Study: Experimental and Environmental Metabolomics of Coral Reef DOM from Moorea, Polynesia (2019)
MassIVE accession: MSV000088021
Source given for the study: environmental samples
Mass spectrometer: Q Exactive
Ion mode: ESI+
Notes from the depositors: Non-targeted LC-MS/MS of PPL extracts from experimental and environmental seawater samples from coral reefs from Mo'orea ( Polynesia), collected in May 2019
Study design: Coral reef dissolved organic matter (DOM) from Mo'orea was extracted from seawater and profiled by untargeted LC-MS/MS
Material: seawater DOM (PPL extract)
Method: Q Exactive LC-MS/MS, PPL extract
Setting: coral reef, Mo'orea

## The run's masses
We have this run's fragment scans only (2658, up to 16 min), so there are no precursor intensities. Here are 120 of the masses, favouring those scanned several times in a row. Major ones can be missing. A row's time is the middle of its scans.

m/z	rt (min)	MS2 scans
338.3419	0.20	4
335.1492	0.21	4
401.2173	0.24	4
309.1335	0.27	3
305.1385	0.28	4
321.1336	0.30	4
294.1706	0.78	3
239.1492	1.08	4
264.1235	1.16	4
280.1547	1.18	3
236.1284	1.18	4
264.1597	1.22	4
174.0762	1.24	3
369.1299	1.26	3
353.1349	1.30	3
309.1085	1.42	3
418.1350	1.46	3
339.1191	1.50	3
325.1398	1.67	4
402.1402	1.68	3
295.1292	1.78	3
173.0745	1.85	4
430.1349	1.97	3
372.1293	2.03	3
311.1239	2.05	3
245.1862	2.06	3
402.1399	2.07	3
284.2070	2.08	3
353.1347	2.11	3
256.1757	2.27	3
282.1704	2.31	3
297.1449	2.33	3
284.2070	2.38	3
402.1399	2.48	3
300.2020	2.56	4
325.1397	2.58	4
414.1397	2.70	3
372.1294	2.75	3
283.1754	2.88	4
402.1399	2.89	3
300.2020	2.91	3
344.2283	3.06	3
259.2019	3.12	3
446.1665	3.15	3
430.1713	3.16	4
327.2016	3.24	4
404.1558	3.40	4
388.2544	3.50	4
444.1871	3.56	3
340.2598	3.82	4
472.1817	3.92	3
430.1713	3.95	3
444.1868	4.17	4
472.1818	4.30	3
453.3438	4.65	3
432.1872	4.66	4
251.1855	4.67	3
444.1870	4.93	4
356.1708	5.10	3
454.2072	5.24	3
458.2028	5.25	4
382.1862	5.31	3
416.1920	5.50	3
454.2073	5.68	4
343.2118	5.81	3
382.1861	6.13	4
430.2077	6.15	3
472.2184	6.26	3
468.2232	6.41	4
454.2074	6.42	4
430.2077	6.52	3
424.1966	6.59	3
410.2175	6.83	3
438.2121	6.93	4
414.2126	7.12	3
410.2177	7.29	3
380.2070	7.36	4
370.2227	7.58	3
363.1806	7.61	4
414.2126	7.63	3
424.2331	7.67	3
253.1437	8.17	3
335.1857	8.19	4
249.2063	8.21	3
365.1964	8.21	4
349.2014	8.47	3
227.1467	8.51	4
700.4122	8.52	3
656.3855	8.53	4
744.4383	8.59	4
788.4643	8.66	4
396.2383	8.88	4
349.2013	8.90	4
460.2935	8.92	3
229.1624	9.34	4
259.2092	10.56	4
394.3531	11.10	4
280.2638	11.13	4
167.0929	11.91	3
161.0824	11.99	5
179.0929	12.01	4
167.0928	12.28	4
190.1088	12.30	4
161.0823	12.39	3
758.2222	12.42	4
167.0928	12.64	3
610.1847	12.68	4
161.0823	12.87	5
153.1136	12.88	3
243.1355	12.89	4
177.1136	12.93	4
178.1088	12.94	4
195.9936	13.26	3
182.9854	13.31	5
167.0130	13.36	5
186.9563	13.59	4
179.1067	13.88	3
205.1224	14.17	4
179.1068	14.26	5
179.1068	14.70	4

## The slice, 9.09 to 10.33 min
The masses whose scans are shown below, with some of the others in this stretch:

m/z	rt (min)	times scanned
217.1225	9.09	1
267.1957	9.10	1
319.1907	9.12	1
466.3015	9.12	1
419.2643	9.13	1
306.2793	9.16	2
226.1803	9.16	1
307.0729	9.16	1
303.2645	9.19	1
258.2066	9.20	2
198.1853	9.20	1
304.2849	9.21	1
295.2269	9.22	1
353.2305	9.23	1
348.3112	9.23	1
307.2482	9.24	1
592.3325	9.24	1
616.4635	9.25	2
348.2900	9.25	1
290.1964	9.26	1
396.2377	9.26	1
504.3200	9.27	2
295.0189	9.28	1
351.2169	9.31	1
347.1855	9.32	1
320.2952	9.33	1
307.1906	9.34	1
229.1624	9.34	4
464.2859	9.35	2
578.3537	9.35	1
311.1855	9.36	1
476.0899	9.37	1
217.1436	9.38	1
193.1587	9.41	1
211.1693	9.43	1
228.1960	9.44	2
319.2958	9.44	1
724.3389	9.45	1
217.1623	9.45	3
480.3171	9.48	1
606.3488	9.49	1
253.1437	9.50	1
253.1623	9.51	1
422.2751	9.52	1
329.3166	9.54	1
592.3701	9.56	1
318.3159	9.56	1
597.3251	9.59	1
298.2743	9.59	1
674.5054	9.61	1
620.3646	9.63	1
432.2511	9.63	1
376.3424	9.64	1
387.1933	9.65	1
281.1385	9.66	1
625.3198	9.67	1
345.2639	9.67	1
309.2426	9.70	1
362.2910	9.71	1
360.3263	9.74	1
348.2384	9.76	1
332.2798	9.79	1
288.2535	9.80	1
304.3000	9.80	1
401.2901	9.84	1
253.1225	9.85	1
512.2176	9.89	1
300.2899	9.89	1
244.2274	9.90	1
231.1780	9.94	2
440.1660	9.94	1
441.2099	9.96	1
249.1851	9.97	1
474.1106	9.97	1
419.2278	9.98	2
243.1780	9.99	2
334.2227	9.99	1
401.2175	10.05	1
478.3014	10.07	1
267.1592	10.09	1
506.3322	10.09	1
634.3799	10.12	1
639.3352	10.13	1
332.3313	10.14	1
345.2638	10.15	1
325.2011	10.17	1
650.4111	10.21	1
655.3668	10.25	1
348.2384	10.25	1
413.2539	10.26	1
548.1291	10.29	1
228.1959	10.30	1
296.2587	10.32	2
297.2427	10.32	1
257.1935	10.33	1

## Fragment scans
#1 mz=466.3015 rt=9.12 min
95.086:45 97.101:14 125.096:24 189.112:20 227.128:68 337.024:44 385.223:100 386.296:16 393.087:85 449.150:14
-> C22H44NO9+; most likely C22H40O9 as [M+NH4]+. No structure assigned. (p = 0.95).
Assigned peaks: 95.086 = C7H11+; 97.101 = C7H13+; 125.096 = C8H13O+; 189.112 = C9H17O4+; 227.128 = C12H19O4+; 385.223 = C20H33O7+

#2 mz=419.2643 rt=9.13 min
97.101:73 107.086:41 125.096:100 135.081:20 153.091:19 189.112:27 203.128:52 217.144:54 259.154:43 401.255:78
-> C21H39O8+; most likely C21H38O8 as [M+H]+. No structure assigned. (p = 0.97).
Assigned peaks: 97.101 = C7H13+; 107.086 = C8H11+; 125.096 = C8H13O+; 135.081 = C9H11O+; 153.091 = C9H13O2+; 189.112 = C9H17O4+; 203.128 = C10H19O4+; 217.144 = C11H21O4+; 259.154 = C13H23O5+; 401.255 = C21H37O7+ loss of H2O

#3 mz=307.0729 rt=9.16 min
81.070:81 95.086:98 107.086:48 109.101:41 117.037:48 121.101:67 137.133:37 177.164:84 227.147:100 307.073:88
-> Low-mass fragments fit 121.101 C9H13+, 109.101 C8H13+, 107.086 C8H11+, 95.086 C7H11+, 81.070 C6H9+.

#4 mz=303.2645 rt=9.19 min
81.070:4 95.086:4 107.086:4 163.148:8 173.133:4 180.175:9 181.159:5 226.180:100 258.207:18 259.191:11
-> Tentative composition C16H35N2O3+. (p = 0.60).
Assigned peaks: 81.070 = C6H9+; 95.086 = C7H11+; 107.086 = C8H11+; 163.148 = C12H19+; 226.180 = C13H24NO2+; 258.207 = C14H28NO3+ loss of C2H7N

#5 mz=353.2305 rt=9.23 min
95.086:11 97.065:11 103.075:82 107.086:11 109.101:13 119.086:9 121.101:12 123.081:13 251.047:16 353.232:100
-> C18H34NaO5+; most likely C18H34O5 as [M+Na]+. No structure assigned. A better scan would help confirm this. (p = 0.70).
Assigned peaks: 95.086 = C7H11+; 97.065 = C6H9O+; 103.075 = C5H11O2+; 107.086 = C8H11+; 109.101 = C8H13+; 119.086 = C9H11+; 121.101 = C9H13+; 123.081 = C8H11O+; 353.232 = C18H34NaO5+ precursor

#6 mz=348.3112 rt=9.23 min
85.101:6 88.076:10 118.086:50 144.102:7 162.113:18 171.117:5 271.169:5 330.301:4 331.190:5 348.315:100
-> Tentative formulas, best first: C19H42NO4+ 0.90. Under C19H42NO4+: assigned ions: 330.301 C19H40NO3+, 162.113 C7H16NO3+, 144.102 C7H14NO2+, 118.086 C5H12NO2+, 88.076 C4H10NO+, 85.101 C6H13+.

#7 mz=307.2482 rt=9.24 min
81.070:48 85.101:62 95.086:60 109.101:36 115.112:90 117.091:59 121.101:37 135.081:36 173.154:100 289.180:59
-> C16H35O5+; most likely C16H34O5 as [M+H]+. No structure assigned. (p = 0.72).
Assigned peaks: 81.070 = C6H9+; 85.101 = C6H13+; 95.086 = C7H11+; 109.101 = C8H13+; 115.112 = C7H15O+; 117.091 = C6H13O2+; 121.101 = C9H13+; 135.081 = C9H11O+; 173.154 = C10H21O2+

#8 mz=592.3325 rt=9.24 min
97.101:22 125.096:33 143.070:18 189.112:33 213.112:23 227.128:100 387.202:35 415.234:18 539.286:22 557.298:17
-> Tentative composition C28H50NO12+.
Assigned peaks: 97.101 = C7H13+; 125.096 = C8H13O+; 143.070 = C7H11O3+; 189.112 = C9H17O4+; 213.112 = C11H17O4+; 227.128 = C12H19O4+; 387.202 = C19H31O8+; 415.234 = C21H35O8+; 539.286 = C28H43O10+ loss of 2 H2O + NH3; 557.298 = C28H45O11+ loss of H2O + NH3

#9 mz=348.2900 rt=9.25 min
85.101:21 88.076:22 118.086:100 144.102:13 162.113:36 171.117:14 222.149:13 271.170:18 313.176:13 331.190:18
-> Tentative composition C22H38NO2+. (p = 0.79).
Assigned peaks: 85.101 = C6H13+; 88.076 = C4H10NO+; 118.086 = C5H12NO2+; 144.102 = C7H14NO2+; 171.117 = C13H15+; 222.149 = C13H20NO2+

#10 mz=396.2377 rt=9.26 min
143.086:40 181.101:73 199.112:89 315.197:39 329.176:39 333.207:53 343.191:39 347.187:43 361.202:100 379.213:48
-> Tentative composition C21H34NO6+. (p = 0.59).
Assigned peaks: 143.086 = C11H11+; 181.101 = C14H13+; 199.112 = C14H15O+; 315.197 = C20H27O3+; 329.176 = C20H25O4+; 333.207 = C20H29O4+ loss of CH5NO2; 343.191 = C21H27O4+ loss of 2 H2O + NH3; 347.187 = C20H27O5+; 361.202 = C21H29O5+ loss of H2O + NH3; 379.213 = C21H31O6+ loss of NH3

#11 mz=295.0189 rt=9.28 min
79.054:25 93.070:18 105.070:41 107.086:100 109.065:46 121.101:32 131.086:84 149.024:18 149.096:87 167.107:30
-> Low-mass fragments fit 93.070 C7H9+, 79.054 C6H7+.

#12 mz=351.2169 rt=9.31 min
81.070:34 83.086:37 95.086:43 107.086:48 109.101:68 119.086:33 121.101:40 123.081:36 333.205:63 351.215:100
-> C20H31O5+; most likely C20H30O5 as [M+H]+. No structure assigned. (p = 0.84).
Assigned peaks: 81.070 = C6H9+; 83.086 = C6H11+; 95.086 = C7H11+; 107.086 = C8H11+; 109.101 = C8H13+; 119.086 = C9H11+; 121.101 = C9H13+; 123.081 = C8H11O+; 351.215 = C20H31O5+ precursor

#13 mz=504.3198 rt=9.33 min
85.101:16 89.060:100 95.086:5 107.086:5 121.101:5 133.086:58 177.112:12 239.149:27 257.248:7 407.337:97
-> [M+NH4]+ of C22H46O9S; probably C12-alkyl-5-ethoxy-sulfate, CCCCCCCCCCCCOCCOCCOCCOCCOCCOS(=O)(=O)O or a near isomer. (p = 0.72). Likely class: Organic sulfuric acids and derivatives.
Assigned peaks: 85.101 = C6H13+; 89.060 = C4H9O2+; 95.086 = C7H11+; 107.086 = C8H11+; 121.101 = C9H13+; 133.086 = C6H13O3+; 177.112 = C8H17O4+; 239.149 = C10H23O6+; 257.248 = C16H33O2+; 407.337 = C22H47O6+ loss of H3NO3S

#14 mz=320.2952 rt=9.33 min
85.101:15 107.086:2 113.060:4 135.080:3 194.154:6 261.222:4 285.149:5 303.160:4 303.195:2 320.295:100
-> [M]+ of C21H38NO; a weak lead is benzyl-(2-hydroxydodecyl)-dimethylazanium, CCCCCCCCCCC(O)C[N+](C)(C)Cc1ccccc1 or something close to it. A better scan would help confirm this. (p = 0.51).
Assigned peaks: 85.101 = C6H13+; 107.086 = C8H11+; 135.080 = C9H11O+; 194.154 = C12H20NO+; 261.222 = C18H29O+ loss of C3H9N; 320.295 = C21H38NO+ precursor

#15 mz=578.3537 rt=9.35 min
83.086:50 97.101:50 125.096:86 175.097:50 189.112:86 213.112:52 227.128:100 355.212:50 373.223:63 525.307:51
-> Tentative composition C28H52NO11+.
Assigned peaks: 83.086 = C6H11+; 97.101 = C7H13+; 125.096 = C8H13O+; 175.097 = C8H15O4+; 189.112 = C9H17O4+; 213.112 = C11H17O4+; 227.128 = C12H19O4+; 355.212 = C19H31O6+; 373.223 = C19H33O7+; 525.307 = C28H45O9+ loss of 2 H2O + NH3

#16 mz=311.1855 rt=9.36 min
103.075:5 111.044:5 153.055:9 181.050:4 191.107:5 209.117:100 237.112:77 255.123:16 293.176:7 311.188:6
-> C17H27O5+; most likely C17H26O5 as [M+H]+. No structure assigned. (p = 0.83).
Assigned peaks: 103.075 = C5H11O2+; 111.044 = C6H7O2+; 153.055 = C8H9O3+; 181.050 = C9H9O4+; 191.107 = C12H15O2+; 209.117 = C12H17O3+; 237.112 = C13H17O4+ loss of C4H10O; 255.123 = C13H19O5+ loss of C4H8; 293.176 = C17H25O4+ loss of H2O; 311.188 = C17H27O5+ precursor

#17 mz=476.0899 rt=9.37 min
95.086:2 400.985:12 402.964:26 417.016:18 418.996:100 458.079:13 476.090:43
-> Precursor loses H2O to 458.079, C3H9N to 417.016.

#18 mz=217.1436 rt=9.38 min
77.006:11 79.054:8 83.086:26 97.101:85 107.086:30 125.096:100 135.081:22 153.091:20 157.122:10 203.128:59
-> Likely Dimethyl azelate, COC(=O)CCCCCCCC(=O)OC (C11H20O4, [M+H]+). (p = 0.71). Likely class: Fatty Acyls.
Assigned peaks: 79.054 = C6H7+; 83.086 = C6H11+; 97.101 = C7H13+; 107.086 = C8H11+; 125.096 = C8H13O+ loss of C3H8O3; 135.081 = C9H11O+; 153.091 = C9H13O2+; 157.122 = C9H17O2+ (piece *CCCCCCCC(=O)OC); 203.128 = C10H19O4+ loss of CH2
Ranked candidates for C11H20O4 [M+H]+: Dimethyl azelate, COC(=O)CCCCCCCC(=O)OC 0.71; 10-Methoxy-10-oxodecanoic acid, COC(=O)CCCCCCCCC(=O)O 0.04; something else 0.25

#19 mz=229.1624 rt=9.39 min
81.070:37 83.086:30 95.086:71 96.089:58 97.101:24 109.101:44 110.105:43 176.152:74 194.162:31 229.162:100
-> Tentative composition C13H25OS+.

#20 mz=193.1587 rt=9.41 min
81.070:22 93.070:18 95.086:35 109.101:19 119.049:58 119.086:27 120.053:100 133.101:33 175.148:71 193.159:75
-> Composition C13H21O+; not identified further. Possibly formed in the source. (p = 1.00).
Assigned peaks: 81.070 = C6H9+; 93.070 = C7H9+; 95.086 = C7H11+ loss of C6H10O; 109.101 = C8H13+ loss of C5H8O; 119.086 = C9H11+ loss of C4H10O; 133.101 = C10H13+ loss of C3H8O; 175.148 = C13H19+ loss of H2O; 193.159 = C13H21O+ precursor

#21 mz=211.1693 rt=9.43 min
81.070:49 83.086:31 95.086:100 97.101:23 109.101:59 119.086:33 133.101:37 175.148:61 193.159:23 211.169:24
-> Probably FA 13:1;O, C13H24O3, as [M+H-H2O]+. (p = 0.72).
Assigned peaks: 81.070 = C6H9+; 83.086 = C6H11+; 95.086 = C7H11+; 97.101 = C7H13+; 109.101 = C8H13+; 133.101 = C10H13+; 175.148 = C13H19+ loss of 2 H2O; 193.159 = C13H21O+ loss of H2O; 211.169 = C13H23O2+ precursor

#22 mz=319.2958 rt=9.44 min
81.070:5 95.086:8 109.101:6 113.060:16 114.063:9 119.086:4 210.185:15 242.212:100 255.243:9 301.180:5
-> Tentative composition C17H39N2O3+. Another ion of the same compound would help confirm this. (p = 0.52).
Assigned peaks: 81.070 = C6H9+; 95.086 = C7H11+; 109.101 = C8H13+; 113.060 = C6H9O2+; 119.086 = C9H11+; 242.212 = C14H28NO2+; 255.243 = C15H31N2O+

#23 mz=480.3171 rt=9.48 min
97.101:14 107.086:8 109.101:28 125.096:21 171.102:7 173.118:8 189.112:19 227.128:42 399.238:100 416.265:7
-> C23H46NO9+; most likely C23H42O9 as [M+NH4]+. No structure assigned. (p = 0.94).
Assigned peaks: 97.101 = C7H13+; 107.086 = C8H11+; 109.101 = C8H13+; 125.096 = C8H13O+; 171.102 = C9H15O3+; 173.118 = C9H17O3+; 189.112 = C9H17O4+; 227.128 = C12H19O4+; 399.238 = C21H35O7+; 416.265 = C21H38NO7+

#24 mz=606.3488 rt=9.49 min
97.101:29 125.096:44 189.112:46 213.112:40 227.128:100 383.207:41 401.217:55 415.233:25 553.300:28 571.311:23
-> Tentative composition C29H52NO12+.
Assigned peaks: 97.101 = C7H13+; 125.096 = C8H13O+; 189.112 = C9H17O4+; 213.112 = C11H17O4+; 227.128 = C12H19O4+; 383.207 = C20H31O7+; 401.217 = C20H33O8+; 415.233 = C21H35O8+; 553.300 = C29H45O10+ loss of 2 H2O + NH3; 571.311 = C29H47O11+ loss of H2O + NH3

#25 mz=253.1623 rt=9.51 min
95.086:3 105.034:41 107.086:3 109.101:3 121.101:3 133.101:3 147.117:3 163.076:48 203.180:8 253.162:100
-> Low-mass fragments fit 147.117 C11H15+, 133.101 C10H13+, 121.101 C9H13+, 109.101 C8H13+, 107.086 C8H11+, 95.086 C7H11+.

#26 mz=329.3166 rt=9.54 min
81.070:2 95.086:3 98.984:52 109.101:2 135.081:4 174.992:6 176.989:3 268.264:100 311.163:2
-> [M+H]+ of C19H40N2O2; a weak lead is N,N-dimethyl-3-(tetradecanoylamino)propan-1-amine oxide, CCCCCCCCCCCCCC(=O)NCCC[N+](C)(C)[O-] or something close to it. (p = 0.70). Likely class: Fatty Acyls.
Assigned peaks: 268.264 = C17H34NO+ loss of C2H7NO

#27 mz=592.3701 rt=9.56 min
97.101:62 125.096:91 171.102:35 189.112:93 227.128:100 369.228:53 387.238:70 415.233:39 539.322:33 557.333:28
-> C29H54NO11+; most likely C29H50O11 as [M+NH4]+. No structure assigned. (p = 0.99).
Assigned peaks: 97.101 = C7H13+; 125.096 = C8H13O+; 171.102 = C9H15O3+; 189.112 = C9H17O4+; 227.128 = C12H19O4+; 369.228 = C20H33O6+; 387.238 = C20H35O7+; 415.233 = C21H35O8+; 539.322 = C29H47O9+ loss of 2 H2O + NH3; 557.333 = C29H49O10+ loss of H2O + NH3

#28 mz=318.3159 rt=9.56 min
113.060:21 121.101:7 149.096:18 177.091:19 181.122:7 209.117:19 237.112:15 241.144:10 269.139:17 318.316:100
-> Low-mass fragments fit 121.101 C9H13+, 113.060 C6H9O2+.

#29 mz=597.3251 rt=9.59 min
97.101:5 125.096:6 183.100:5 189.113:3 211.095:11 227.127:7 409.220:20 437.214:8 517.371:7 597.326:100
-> Elutes with scan 27, and together they fit one molecule, C29H50O11, as [M+NH4]+ there and [M+Na]+ here. So this ion is probably C29H50NaO11+.
Assigned peaks: 97.101 = C7H13+; 125.096 = C8H13O+; 183.100 = C8H16NaO3+; 189.113 = C9H17O4+; 211.095 = C9H16NaO4+; 227.127 = C12H19O4+; 409.220 = C20H34NaO7+; 437.214 = C21H34NaO8+; 597.326 = C29H50NaO11+ precursor

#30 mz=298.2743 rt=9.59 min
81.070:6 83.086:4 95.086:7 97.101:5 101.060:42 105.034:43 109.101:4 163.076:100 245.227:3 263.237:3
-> Composition C18H36NO2+; not identified further.

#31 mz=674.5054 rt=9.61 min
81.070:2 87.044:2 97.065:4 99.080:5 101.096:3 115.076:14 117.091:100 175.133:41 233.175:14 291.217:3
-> Likely PPG (11), CC(O)COC(C)COC(C)COC(C)COC(C)COC(C)COC(C)COC(C)COC(C)COC(C)COC(C)CO (C33H68O12, [M+NH4]+). (p = 0.70). Likely class: Organooxygen compounds.
Assigned peaks: 99.080 = C6H11O+; 115.076 = C6H11O2+; 117.091 = C6H13O2+; 175.133 = C9H19O3+; 233.175 = C12H25O4+
Ranked candidates for C33H68O12 [M+NH4]+: PPG (11), CC(O)COC(C)COC(C)COC(C)COC(C)COC(C)COC(C)COC(C)COC(C)COC(C)COC(C)CO 0.70; something else 0.30

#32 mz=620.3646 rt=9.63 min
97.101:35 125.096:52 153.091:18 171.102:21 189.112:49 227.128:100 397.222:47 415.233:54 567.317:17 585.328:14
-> Tentative composition C30H54NO12+.
Assigned peaks: 97.101 = C7H13+; 125.096 = C8H13O+; 153.091 = C9H13O2+; 171.102 = C9H15O3+; 189.112 = C9H17O4+; 227.128 = C12H19O4+; 397.222 = C21H33O7+; 415.233 = C21H35O8+; 567.317 = C30H47O10+ loss of 2 H2O + NH3; 585.328 = C30H49O11+ loss of H2O + NH3

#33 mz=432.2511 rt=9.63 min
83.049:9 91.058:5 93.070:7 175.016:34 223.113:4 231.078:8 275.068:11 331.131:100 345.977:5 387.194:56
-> Precursor loses C2H7N to 387.194. Low-mass fragments fit 93.070 C7H9+, 83.049 C5H7O+. Tentative formulas, best first: C21H39NO6P+ 0.36.

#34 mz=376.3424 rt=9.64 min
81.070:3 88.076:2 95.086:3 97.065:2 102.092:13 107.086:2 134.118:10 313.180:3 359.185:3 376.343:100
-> C21H46NO4+; most likely C21H46NO4 as [M]+. No structure assigned. (p = 0.92).
Assigned peaks: 81.070 = C6H9+; 88.076 = C4H10NO+; 95.086 = C7H11+; 97.065 = C6H9O+; 102.092 = C5H12NO+; 107.086 = C8H11+; 134.118 = C6H16NO2+; 376.343 = C21H46NO4+ precursor
Ranked candidates for C21H46NO4 [M]+: CCCCCCCCCCCCOCC(O)C[N+](C)(CCO)CCCO (in silico) 0.07; CCCCCCCCCCCCOCC(O)C[N+](CC)(CCO)CCO 0.05; something else 0.88

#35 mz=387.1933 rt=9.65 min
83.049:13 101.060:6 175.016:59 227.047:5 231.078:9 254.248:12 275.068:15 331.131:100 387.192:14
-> Tentative composition C21H27N2O5+.

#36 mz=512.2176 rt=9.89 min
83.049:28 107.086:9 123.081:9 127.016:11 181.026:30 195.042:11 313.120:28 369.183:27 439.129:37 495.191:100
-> Precursor loses NH3 to 495.191. Tentative formulas, best first: C21H40NO9P2+ 0.81; C26H34F3NO4P+ 0.13. Under C21H40NO9P2+: fragments: 495.191 C21H37O9P2+, 439.129 C17H29O9P2+, 369.183 C19H30O5P+, 313.120 C15H22O5P+, 195.042 C6H12O5P+, 181.026 C5H10O5P+, 127.016 C2H8O4P+, 123.081 C8H11O+, 107.086 C8H11+, 83.049 C5H7O+.

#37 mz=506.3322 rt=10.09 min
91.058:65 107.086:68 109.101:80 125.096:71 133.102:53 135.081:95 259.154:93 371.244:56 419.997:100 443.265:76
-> Tentative composition C25H48NO9+. (p = 0.82).
Assigned peaks: 107.086 = C8H11+; 109.101 = C8H13+; 125.096 = C8H13O+; 133.102 = C10H13+; 135.081 = C9H11O+; 259.154 = C13H23O5+; 371.244 = C20H35O6+; 443.265 = C23H39O8+

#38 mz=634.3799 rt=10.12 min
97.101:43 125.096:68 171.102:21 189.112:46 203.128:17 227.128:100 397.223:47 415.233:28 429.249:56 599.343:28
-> C31H56NO12+; most likely C31H52O12 as [M+NH4]+. No structure assigned. (p = 0.99).
Assigned peaks: 97.101 = C7H13+; 125.096 = C8H13O+; 171.102 = C9H15O3+; 189.112 = C9H17O4+; 203.128 = C10H19O4+; 227.128 = C12H19O4+; 397.223 = C21H33O7+; 415.233 = C21H35O8+; 429.249 = C22H37O8+; 599.343 = C31H51O11+ loss of H2O + NH3

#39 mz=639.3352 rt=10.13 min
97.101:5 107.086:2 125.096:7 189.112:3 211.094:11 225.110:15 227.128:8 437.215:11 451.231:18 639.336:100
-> Comes out with scan 38, and the two masses fit one molecule, C31H52O12, as [M+NH4]+ there and [M+Na]+ here. The ion is then C31H52NaO12+.
Assigned peaks: 97.101 = C7H13+; 107.086 = C8H11+; 125.096 = C8H13O+; 189.112 = C9H17O4+; 211.094 = C9H16NaO4+; 225.110 = C10H18NaO4+; 227.128 = C12H19O4+; 437.215 = C21H34NaO8+; 451.231 = C22H36NaO8+; 639.336 = C31H52NaO12+ precursor

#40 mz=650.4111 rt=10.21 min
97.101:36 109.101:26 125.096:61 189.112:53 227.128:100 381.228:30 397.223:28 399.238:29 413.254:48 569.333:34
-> C32H60NO12+; most likely C32H56O12 as [M+NH4]+. No structure assigned. (p = 0.99).
Assigned peaks: 97.101 = C7H13+; 109.101 = C8H13+; 125.096 = C8H13O+; 189.112 = C9H17O4+; 227.128 = C12H19O4+; 399.238 = C21H35O7+; 413.254 = C22H37O7+; 569.333 = C30H49O10+

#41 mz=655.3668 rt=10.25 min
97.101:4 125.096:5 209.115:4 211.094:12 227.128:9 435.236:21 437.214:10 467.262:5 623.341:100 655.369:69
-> Comes out with scan 40, and together they fit one molecule, C32H56O12, as [M+NH4]+ there and [M+Na]+ here. So this ion is probably C32H56NaO12+.
Assigned peaks: 125.096 = C8H13O+; 209.115 = C10H18NaO3+; 211.094 = C9H16NaO4+; 227.128 = C12H19O4+; 435.236 = C22H36NaO7+; 437.214 = C21H34NaO8+; 467.262 = C23H40NaO8+; 623.341 = C31H52NaO11+ loss of CH4O; 655.369 = C32H56NaO12+ precursor

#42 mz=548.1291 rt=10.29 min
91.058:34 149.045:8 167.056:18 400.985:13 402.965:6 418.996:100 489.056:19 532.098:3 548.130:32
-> Precursor loses C3H9N to 489.056. Low-mass fragments fit 149.045 C5H9O5+.

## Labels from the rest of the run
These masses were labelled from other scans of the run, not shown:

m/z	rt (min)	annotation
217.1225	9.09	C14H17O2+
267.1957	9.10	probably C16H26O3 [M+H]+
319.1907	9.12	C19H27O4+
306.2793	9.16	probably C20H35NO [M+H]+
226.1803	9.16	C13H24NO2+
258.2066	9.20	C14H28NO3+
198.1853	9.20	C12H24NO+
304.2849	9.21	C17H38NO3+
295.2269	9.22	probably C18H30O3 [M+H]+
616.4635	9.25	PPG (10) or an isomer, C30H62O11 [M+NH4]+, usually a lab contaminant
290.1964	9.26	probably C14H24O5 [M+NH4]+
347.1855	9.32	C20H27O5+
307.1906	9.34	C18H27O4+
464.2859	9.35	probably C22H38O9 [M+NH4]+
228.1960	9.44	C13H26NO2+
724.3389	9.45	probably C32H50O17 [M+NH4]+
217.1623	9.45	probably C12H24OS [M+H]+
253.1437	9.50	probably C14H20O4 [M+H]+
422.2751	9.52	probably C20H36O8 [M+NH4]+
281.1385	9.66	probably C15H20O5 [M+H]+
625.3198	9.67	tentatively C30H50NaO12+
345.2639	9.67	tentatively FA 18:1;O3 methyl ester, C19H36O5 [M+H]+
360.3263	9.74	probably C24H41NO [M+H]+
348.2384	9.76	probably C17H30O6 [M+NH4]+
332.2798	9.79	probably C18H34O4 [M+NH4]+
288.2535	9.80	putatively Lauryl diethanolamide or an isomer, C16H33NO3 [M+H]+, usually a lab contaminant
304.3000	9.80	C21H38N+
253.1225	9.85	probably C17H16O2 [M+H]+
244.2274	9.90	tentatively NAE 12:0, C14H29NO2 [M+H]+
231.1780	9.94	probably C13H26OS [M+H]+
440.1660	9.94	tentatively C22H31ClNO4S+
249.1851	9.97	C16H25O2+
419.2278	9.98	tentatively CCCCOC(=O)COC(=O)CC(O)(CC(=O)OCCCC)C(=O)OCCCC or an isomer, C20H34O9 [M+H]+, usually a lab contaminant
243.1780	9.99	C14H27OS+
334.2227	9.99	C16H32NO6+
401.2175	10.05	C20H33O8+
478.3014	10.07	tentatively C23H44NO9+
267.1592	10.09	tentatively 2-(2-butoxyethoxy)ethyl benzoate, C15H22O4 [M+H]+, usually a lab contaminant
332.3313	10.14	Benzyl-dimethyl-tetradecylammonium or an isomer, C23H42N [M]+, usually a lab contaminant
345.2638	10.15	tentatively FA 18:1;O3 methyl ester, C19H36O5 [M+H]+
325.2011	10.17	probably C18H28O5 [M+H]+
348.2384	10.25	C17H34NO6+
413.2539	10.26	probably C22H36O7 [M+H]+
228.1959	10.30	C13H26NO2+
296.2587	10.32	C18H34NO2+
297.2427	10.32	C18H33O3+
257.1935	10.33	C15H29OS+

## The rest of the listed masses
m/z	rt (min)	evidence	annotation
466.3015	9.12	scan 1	probably C22H40O9 [M+NH4]+
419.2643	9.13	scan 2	probably C21H38O8 [M+H]+
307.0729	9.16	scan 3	unlabelled
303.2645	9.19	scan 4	tentatively C16H35N2O3+
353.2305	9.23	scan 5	probably C18H34O5 [M+Na]+
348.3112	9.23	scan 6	unlabelled
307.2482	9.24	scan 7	probably C16H34O5 [M+H]+
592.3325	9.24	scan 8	tentatively C28H50NO12+
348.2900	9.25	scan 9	tentatively C22H38NO2+
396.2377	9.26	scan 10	tentatively C21H34NO6+
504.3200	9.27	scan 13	likely C12-alkyl-5-ethoxy-sulfate or an isomer, C22H46O9S [M+NH4]+, usually a lab contaminant
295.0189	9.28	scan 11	unlabelled
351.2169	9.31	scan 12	probably C20H30O5 [M+H]+
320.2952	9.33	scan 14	tentatively benzyl-(2-hydroxydodecyl)-dimethylazanium or an isomer, C21H38NO [M]+, usually a lab contaminant
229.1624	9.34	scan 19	tentatively C13H25OS+
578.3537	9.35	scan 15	tentatively C28H52NO11+
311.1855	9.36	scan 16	probably C17H26O5 [M+H]+
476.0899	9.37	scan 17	unlabelled
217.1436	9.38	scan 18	likely Dimethyl azelate, C11H20O4 [M+H]+
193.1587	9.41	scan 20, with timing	probably [M+H-2H2O]+ of the molecule that gives 211.1693 (likely FA 13:1;O)
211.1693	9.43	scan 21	likely FA 13:1;O, C13H24O3 [M+H-H2O]+
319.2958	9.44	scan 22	tentatively C17H39N2O3+
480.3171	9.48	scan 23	probably C23H42O9 [M+NH4]+
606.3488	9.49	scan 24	tentatively C29H52NO12+
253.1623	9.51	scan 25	unlabelled
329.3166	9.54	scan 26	tentatively N,N-dimethyl-3-(tetradecanoylamino)propan-1-amine oxide or an isomer, C19H40N2O2 [M+H]+, usually a lab contaminant
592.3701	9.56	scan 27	probably C29H50O11 [M+NH4]+
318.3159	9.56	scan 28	unlabelled
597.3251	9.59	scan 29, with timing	probably [M+Na]+ of the molecule that gives 592.3701 (C29H50O11)
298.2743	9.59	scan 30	probably C18H36NO2+
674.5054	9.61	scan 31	likely PPG (11), C33H68O12 [M+NH4]+, usually a lab contaminant
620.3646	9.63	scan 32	tentatively C30H54NO12+
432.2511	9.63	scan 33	unlabelled
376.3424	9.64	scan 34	probably C21H46NO4 [M]+
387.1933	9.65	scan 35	tentatively C21H27N2O5+
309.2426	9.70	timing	probably [M+H-2H2O]+ of the molecule that gives 345.2639 (tentatively FA 18:1;O3 methyl ester)
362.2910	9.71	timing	probably [M+NH4]+ of the molecule that gives 345.2639 (tentatively FA 18:1;O3 methyl ester)
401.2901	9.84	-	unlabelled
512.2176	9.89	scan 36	unlabelled
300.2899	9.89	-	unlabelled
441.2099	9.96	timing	probably [M+Na]+ of the molecule that gives 419.2278 (C20H34O9), usually a lab contaminant
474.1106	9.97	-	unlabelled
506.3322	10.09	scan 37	tentatively C25H48NO9+
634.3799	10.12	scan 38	probably C31H52O12 [M+NH4]+
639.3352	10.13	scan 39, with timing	probably [M+Na]+ of the molecule that gives 634.3799 (C31H52O12)
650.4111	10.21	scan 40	probably C32H56O12 [M+NH4]+
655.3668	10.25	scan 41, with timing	probably [M+Na]+ of the molecule that gives 650.4111 (C32H56O12)
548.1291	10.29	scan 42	unlabelled

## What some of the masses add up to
- At 9.43 min, 2 masses probably come from one molecule, likely FA 13:1;O (C13H24O3): 211.1693 [M+H-H2O]+ and 193.1587 [M+H-2H2O]+.
- At 9.56 min, 2 masses probably come from one molecule, C29H50O11: 592.3701 [M+NH4]+ and 597.3251 [M+Na]+.
- At 9.67 min, 3 masses probably come from one molecule, tentatively FA 18:1;O3 methyl ester (C19H36O5): 345.2639 [M+H]+, 362.2910 [M+NH4]+ and 309.2426 [M+H-2H2O]+.
- At 9.98 min, 2 masses probably come from one molecule, tentatively CCCCOC(=O)COC(=O)CC(O)(CC(=O)OCCCC)C(=O)OCCCC or an isomer (C20H34O9), usually a lab contaminant: 419.2278 [M+H]+ and 441.2099 [M+Na]+.
- At 10.12 min, 2 masses probably come from one molecule, C31H52O12: 634.3799 [M+NH4]+ and 639.3352 [M+Na]+.
- At 10.21 min, 2 masses probably come from one molecule, C32H56O12: 650.4111 [M+NH4]+ and 655.3668 [M+Na]+.